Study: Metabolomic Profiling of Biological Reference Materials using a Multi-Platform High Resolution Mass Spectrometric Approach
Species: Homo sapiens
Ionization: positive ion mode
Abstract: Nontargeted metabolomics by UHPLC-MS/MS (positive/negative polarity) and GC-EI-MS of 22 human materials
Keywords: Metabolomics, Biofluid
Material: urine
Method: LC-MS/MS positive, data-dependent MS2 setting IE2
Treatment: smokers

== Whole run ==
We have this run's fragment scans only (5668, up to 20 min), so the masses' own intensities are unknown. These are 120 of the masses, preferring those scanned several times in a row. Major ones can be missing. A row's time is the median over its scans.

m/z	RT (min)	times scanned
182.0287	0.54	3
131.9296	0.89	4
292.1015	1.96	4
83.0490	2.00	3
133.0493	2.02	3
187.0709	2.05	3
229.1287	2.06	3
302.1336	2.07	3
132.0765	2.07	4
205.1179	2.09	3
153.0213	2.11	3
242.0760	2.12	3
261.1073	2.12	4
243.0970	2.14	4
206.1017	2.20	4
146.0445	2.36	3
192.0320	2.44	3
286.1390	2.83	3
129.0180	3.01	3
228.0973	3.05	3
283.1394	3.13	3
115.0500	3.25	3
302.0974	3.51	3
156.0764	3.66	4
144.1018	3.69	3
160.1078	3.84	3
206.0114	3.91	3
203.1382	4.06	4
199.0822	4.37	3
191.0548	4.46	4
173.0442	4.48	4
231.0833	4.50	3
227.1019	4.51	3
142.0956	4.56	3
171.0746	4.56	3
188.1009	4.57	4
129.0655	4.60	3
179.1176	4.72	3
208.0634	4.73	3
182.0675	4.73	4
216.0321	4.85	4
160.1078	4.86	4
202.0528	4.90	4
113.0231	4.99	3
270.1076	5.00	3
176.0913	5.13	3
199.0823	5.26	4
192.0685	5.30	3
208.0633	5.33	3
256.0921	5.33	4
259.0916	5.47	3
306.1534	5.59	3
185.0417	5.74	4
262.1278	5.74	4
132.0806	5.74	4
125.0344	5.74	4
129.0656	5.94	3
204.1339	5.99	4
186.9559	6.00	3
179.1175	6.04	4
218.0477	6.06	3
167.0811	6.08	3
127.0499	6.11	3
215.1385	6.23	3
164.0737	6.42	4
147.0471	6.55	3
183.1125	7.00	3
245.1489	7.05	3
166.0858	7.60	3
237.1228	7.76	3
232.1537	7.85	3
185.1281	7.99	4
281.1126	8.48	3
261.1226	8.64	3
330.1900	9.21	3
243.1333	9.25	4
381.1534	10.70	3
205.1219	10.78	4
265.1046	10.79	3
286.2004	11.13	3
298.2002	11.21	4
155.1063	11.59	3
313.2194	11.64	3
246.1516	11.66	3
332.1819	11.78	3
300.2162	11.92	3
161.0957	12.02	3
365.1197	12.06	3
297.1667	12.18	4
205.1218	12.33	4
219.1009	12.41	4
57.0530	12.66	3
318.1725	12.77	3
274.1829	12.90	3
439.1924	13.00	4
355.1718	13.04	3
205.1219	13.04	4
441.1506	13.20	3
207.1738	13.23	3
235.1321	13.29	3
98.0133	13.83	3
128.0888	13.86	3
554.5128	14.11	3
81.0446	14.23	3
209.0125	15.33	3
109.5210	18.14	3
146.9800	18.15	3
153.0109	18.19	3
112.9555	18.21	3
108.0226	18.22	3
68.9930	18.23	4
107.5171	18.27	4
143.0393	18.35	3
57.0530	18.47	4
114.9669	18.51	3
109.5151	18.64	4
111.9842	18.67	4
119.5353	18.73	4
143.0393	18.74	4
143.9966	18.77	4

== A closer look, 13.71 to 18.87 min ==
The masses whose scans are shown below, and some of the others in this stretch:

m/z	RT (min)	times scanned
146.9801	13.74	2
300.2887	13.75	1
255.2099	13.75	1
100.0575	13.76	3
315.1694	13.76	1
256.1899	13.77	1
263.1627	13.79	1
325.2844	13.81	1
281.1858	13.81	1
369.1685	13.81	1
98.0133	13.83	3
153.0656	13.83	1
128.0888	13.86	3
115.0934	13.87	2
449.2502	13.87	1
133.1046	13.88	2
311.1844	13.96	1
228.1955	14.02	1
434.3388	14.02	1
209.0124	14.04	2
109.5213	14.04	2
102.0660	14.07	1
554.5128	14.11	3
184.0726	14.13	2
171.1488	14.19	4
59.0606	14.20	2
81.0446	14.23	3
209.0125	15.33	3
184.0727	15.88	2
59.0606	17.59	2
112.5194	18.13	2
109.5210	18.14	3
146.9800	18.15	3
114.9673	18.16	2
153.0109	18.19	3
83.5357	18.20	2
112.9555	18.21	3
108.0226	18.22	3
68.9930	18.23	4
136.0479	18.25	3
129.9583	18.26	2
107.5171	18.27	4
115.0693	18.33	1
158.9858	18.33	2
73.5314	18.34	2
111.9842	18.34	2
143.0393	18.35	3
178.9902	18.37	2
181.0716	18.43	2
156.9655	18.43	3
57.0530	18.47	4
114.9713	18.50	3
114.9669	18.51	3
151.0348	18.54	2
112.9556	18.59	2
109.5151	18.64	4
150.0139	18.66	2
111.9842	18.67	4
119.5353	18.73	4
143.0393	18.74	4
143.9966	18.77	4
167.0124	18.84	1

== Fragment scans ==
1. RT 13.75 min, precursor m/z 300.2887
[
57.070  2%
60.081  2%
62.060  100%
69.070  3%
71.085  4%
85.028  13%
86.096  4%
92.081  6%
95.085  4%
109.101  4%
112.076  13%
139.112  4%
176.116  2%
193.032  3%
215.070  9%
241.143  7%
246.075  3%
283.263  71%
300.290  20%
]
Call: [M+H]+ of NAE 16:0, C18H37NO2 (rule-based lipid annotation).
Fragment ions: 300.290: C18H38NO2+ precursor; 283.263: C18H35O2+ (NH3 lost); 139.112: C9H15O+; 112.076: C6H10NO+; 109.101: C8H13+; 85.028: C4H5O2+; 62.060: C2H8NO+

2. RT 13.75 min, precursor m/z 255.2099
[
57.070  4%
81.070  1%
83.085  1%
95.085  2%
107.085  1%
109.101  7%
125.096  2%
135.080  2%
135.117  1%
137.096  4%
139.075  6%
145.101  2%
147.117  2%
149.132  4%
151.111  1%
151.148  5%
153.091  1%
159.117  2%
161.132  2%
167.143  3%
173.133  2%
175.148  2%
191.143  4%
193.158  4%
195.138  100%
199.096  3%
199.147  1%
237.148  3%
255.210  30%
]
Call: Best ion formula, uncertain: C19H27+. The call may need more than this one scan. Much of the strong signal is not assigned to this ion.

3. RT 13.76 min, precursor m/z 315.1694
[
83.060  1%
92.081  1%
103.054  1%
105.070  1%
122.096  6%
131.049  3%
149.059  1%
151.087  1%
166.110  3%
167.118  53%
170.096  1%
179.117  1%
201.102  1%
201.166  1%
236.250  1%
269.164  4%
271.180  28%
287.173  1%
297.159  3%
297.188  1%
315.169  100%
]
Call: Ion C18H23N2O3+, likely [M+H]+ of C18H22N2O3; structure open.
Fragment ions: 315.169: C18H23N2O3+ precursor; 297.159: C18H21N2O2+ (H2O lost); 271.180: C17H23N2O+ (CO2 lost); 269.164: C17H21N2O+ (CH2O2 lost); 167.118: C9H15N2O+; 131.049: C9H7O+; 122.096: C8H12N+

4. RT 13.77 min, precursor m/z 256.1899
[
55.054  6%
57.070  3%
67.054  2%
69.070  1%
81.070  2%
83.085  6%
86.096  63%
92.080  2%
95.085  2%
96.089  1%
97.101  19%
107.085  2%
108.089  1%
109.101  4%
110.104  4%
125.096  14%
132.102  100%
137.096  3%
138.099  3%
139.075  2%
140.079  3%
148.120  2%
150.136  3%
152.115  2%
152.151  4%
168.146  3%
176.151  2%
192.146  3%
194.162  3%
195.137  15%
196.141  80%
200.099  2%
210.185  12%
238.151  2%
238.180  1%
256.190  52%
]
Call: Ion C14H26NO3+, likely [M+H]+ of C14H25NO3; structure open.
Fragment ions: 256.190: C14H26NO3+ precursor; 210.185: C13H24NO+ (CH2O2 lost); 195.137: C12H19O2+ (C2H7NO lost); 132.102: C6H14NO2+; 125.096: C8H13O+; 109.101: C8H13+; 97.101: C7H13+; 86.096: C5H12N+; 83.085: C6H11+; 55.054: C4H7+

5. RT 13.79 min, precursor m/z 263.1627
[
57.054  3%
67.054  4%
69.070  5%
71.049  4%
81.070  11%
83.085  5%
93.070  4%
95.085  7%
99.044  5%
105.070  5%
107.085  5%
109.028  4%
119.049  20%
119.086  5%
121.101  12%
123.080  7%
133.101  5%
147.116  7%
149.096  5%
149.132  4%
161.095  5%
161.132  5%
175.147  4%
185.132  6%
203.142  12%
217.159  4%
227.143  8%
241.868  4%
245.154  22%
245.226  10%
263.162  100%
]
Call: Composition C16H23O3+; not identified further.
Fragment ions: 263.162: C16H23O3+ precursor; 245.154: C16H21O2+ (H2O lost); 227.143: C16H19O+ (2 H2O lost); 217.159: C15H21O+ (CH2O2 lost); 203.142: C14H19O+ (C2H4O2 lost); 185.132: C14H17+ (C2H6O3 lost); 175.147: C13H19+ (C3H4O3 lost); 161.132: C12H17+; 161.095: C11H13O+; 149.132: C11H17+; 149.096: C10H13O+; 147.116: C11H15+; 133.101: C10H13+; 123.080: C8H11O+; 121.101: C9H13+; 119.086: C9H11+; 119.049: C8H7O+; 109.028: C6H5O2+; 107.085: C8H11+; 105.070: C8H9+; 99.044: C5H7O2+; 95.085: C7H11+; 93.070: C7H9+; 83.085: C6H11+; 81.070: C6H9+; 71.049: C4H7O+; 69.070: C5H9+; 67.054: C5H7+
Possible structures for C16H24O4 [M+H-H2O]+ (probability): 0.27 CC1CCCC=CC2CC(O)CC2C(O)C=CC(=O)O1; 0.73 not listed

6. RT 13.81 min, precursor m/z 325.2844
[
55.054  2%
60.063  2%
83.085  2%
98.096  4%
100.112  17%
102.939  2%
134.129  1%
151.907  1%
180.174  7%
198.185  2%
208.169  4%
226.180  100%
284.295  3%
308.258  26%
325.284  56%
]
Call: Composition C19H37N2O2+; not identified further.
Fragment ions: 325.284: C19H37N2O2+ precursor; 308.258: C19H34NO2+ (NH3 lost); 226.180: C13H24NO2+ (C6H13N lost); 208.169: C13H22NO+; 180.174: C12H22N+; 100.112: C6H14N+

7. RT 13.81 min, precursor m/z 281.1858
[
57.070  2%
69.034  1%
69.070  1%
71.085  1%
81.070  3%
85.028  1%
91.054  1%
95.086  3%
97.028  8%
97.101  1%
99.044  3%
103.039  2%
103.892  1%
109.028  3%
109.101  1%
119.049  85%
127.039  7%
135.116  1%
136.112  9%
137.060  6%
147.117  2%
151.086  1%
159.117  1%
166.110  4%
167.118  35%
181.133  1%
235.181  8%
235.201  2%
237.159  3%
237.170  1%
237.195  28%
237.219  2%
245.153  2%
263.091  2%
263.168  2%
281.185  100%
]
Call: Best ion formula, uncertain: C15H25N2O3+.
Fragment ions: 281.185: C15H25N2O3+ precursor; 237.195: C14H25N2O+ (CO2 lost); 235.181: C14H23N2O+ (CH2O2 lost); 167.118: C9H15N2O+; 137.060: C8H9O2+; 136.112: C9H14N+; 127.039: C6H7O3+; 119.049: C8H7O+; 97.028: C5H5O2+

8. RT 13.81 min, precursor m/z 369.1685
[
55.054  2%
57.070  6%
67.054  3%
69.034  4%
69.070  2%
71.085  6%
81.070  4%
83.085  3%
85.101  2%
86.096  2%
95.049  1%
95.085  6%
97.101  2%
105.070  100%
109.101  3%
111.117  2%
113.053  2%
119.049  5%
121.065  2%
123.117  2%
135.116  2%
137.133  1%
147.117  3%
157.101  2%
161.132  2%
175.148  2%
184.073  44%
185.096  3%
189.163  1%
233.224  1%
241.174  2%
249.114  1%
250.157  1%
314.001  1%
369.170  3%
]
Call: The ion is best explained as C22H25O5+.
Fragment ions: 369.170: C22H25O5+ precursor; 119.049: C8H7O+; 105.070: C8H9+; 95.085: C7H11+; 81.070: C6H9+; 71.085: C5H11+; 57.070: C4H9+

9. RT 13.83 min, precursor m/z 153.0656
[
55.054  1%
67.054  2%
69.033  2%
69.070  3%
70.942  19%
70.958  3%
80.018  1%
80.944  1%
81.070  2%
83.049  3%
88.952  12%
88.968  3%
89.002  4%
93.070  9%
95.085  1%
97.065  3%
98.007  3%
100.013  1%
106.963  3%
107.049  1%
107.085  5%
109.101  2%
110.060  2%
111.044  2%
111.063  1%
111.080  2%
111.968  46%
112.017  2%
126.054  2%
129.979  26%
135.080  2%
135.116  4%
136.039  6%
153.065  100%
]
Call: Best ion formula, uncertain: C7H9N2O2+. The call may need more than this one scan.

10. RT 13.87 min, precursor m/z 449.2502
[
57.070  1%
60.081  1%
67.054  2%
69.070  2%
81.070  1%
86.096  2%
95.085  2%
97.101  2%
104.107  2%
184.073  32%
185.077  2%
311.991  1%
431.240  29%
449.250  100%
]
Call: Losses from the precursor: H2O to 431.240. Fragments with one fitting formula: 104.107 C5H14NO+, 95.085 C7H11+, 86.096 C5H12N+, 69.070 C5H9+. No confident formula. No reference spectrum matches.

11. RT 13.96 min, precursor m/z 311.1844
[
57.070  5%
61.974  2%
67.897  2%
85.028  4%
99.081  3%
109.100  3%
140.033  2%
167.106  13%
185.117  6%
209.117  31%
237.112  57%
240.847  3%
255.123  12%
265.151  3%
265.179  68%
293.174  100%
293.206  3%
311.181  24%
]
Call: Composition C17H27O5+; not identified further.
Fragment ions: 293.174: C17H25O4+ (H2O lost); 265.179: C16H25O3+ (CH2O2 lost); 255.123: C13H19O5+ (C4H8 lost); 237.112: C13H17O4+ (C4H10O lost); 209.117: C12H17O3+; 185.117: C10H17O3+; 167.106: C10H15O2+; 57.070: C4H9+

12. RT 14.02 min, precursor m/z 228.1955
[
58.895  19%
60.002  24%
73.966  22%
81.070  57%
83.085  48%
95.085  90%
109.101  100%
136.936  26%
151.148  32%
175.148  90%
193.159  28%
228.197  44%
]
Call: Composition C13H26NO2+; not identified further.
Fragment ions: 228.197: C13H26NO2+ precursor; 193.159: C13H21O+ (H2O + NH3 lost); 175.148: C13H19+ (2 H2O + NH3 lost); 151.148: C11H19+ (C2H7NO2 lost); 109.101: C8H13+; 95.085: C7H11+; 83.085: C6H11+; 81.070: C6H9+

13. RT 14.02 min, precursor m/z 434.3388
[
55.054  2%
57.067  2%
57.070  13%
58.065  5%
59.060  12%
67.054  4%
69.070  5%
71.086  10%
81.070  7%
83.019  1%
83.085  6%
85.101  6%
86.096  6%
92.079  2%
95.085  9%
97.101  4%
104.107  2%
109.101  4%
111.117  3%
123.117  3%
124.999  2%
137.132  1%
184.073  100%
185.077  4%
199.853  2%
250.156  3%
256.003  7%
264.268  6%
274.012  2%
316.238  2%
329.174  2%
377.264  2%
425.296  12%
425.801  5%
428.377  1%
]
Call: Fragments with one fitting formula: 95.085 C7H11+, 86.096 C5H12N+, 85.101 C6H13+, 83.085 C6H11+, 81.070 C6H9+, 71.086 C5H11+, 69.070 C5H9+, 59.060 C2H7N2+, 57.070 C4H9+. Ranked ion formulas (unconfirmed): C23H49NO4P+ 0.09. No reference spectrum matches.

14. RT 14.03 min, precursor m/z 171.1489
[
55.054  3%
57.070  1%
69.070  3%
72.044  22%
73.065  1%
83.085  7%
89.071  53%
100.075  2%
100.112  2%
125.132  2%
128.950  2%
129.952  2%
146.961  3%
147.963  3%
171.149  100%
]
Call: Ion C9H19N2O+, likely [M+H]+ of C9H18N2O; structure open.
Fragment ions: 171.149: C9H19N2O+ precursor; 89.071: C3H9N2O+ (C6H10 lost); 83.085: C6H11+ (C3H8N2O lost); 72.044: C3H6NO+ (C6H13N lost); 69.070: C5H9+; 55.054: C4H7+
Possible structures for C9H18N2O [M+H]+ (probability): 0.37 3-Cyclohexyl-1,1-dimethylurea, CN(C)C(=O)NC1CCCCC1; 0.63 not listed

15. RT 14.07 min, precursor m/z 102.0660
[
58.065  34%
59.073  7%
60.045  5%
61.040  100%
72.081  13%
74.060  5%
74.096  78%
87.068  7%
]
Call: Composition C3H8N3O+; not identified further.

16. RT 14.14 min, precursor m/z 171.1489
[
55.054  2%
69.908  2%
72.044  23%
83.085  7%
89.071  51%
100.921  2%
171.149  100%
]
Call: Ion C9H19N2O+, likely [M+H]+ of C9H18N2O; structure open.
Fragment ions: 171.149: C9H19N2O+ precursor; 89.071: C3H9N2O+ (C6H10 lost); 83.085: C6H11+ (C3H8N2O lost); 72.044: C3H6NO+ (C6H13N lost); 55.054: C4H7+
Possible structures for C9H18N2O [M+H]+ (probability): 0.28 3-Cyclohexyl-1,1-dimethylurea, CN(C)C(=O)NC1CCCCC1; 0.72 not listed

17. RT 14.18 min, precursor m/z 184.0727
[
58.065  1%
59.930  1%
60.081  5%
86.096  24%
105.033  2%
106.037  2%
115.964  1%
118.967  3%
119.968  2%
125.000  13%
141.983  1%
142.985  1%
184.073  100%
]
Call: C5H15NO4P, seen as [M]+; assigned to Phosphocholine, C[N+](C)(C)CCOP(=O)([O-])O.
Fragment ions: 184.073: C5H15NO4P+ precursor; 125.000: C2H6O4P+ (C3H9N lost); 86.096: C5H12N+ (H3PO4 lost); 60.081: C3H10N+ protonated trimethylamine
Possible structures for C5H14NO4P [M]+ (probability): 0.93 Phosphocholine, C[N+](C)(C)CCOP(=O)([O-])O; 0.07 not listed

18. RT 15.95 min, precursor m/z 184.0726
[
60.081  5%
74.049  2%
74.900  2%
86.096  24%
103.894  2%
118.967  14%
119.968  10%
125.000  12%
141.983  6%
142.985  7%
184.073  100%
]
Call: [M]+ of C5H15NO4P; best candidate, uncertain: Phosphocholine, C[N+](C)(C)CCOP(=O)([O-])O.
Fragment ions: 184.073: C5H15NO4P+ precursor; 125.000: C2H6O4P+ (C3H9N lost); 86.096: C5H12N+ (H3PO4 lost); 60.081: C3H10N+
Possible structures for C5H14NO4P [M]+ (probability): 0.53 Phosphocholine, C[N+](C)(C)CCOP(=O)([O-])O; 0.47 not listed

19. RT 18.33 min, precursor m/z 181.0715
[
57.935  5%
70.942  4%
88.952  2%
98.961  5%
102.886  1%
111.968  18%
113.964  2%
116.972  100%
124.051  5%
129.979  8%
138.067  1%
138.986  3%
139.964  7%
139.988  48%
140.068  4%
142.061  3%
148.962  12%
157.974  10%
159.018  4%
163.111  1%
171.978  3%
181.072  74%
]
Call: Composition C7H9N4O2+; not identified further. Much of the strong signal is not assigned to this ion.

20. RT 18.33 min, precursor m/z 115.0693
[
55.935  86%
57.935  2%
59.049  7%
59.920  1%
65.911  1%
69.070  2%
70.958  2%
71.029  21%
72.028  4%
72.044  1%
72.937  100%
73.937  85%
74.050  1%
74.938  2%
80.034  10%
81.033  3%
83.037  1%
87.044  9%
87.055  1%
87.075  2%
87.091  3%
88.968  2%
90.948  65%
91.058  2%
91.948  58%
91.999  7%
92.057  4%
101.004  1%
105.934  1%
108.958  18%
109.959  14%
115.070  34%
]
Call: No confident formula. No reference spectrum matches.

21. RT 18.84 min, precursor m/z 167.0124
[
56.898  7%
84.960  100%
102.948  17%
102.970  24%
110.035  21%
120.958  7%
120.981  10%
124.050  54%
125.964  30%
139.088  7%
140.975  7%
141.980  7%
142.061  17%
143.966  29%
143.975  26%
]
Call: Likely inorganic or metal-containing ion.

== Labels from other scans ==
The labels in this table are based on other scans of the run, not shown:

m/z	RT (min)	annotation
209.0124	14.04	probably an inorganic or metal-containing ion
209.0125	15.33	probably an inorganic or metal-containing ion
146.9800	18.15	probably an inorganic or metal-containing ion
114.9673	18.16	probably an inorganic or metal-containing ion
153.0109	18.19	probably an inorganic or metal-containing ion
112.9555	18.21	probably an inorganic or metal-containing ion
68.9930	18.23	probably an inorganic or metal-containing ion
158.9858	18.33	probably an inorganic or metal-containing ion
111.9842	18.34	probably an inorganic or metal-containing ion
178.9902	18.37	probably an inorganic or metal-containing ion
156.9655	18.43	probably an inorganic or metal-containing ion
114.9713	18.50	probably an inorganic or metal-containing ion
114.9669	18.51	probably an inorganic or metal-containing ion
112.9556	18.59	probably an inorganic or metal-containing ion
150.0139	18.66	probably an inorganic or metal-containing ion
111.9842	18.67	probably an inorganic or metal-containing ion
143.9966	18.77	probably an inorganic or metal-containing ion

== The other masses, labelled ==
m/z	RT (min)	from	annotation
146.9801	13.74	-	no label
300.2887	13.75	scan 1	NAE 16:0, C18H37NO2 [M+H]+
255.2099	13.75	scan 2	tentatively C19H27+ (the spectrum may be mixed)
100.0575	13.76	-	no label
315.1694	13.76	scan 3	probably C18H22N2O3 [M+H]+
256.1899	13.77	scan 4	probably C14H25NO3 [M+H]+
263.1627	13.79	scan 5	C16H23O3+
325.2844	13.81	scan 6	C19H37N2O2+
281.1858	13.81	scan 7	tentatively C15H25N2O3+
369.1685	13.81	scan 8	C22H25O5+
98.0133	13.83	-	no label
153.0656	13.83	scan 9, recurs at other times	tentatively C7H9N2O2+ (perhaps background, or a peak's tail)
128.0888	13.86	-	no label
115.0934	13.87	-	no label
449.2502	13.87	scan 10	no label
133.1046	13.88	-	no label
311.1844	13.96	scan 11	C17H27O5+
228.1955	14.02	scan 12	C13H26NO2+
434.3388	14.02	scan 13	no label
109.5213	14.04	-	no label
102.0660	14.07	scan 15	probably C3H8N3O+
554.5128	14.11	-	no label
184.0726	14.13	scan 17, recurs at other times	Phosphocholine, C5H15NO4P [M]+ (perhaps background, or a peak's tail)
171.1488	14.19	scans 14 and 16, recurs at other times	probably C9H18N2O [M+H]+ (perhaps background, or a peak's tail)
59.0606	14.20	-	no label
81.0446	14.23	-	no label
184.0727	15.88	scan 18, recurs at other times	tentatively Phosphocholine, C5H15NO4P [M]+ (perhaps background, or a peak's tail)
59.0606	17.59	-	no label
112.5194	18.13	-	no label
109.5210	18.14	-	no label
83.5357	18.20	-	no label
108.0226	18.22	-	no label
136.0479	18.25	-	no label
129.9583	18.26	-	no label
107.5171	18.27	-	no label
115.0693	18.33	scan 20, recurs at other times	no label (perhaps background, or a peak's tail)
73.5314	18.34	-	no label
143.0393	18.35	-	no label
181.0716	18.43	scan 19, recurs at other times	probably C7H9N4O2+ (the spectrum may be mixed) (perhaps background, or a peak's tail)
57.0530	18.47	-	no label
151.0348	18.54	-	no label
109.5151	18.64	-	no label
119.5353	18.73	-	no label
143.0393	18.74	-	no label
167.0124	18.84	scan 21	probably an inorganic or metal-containing ion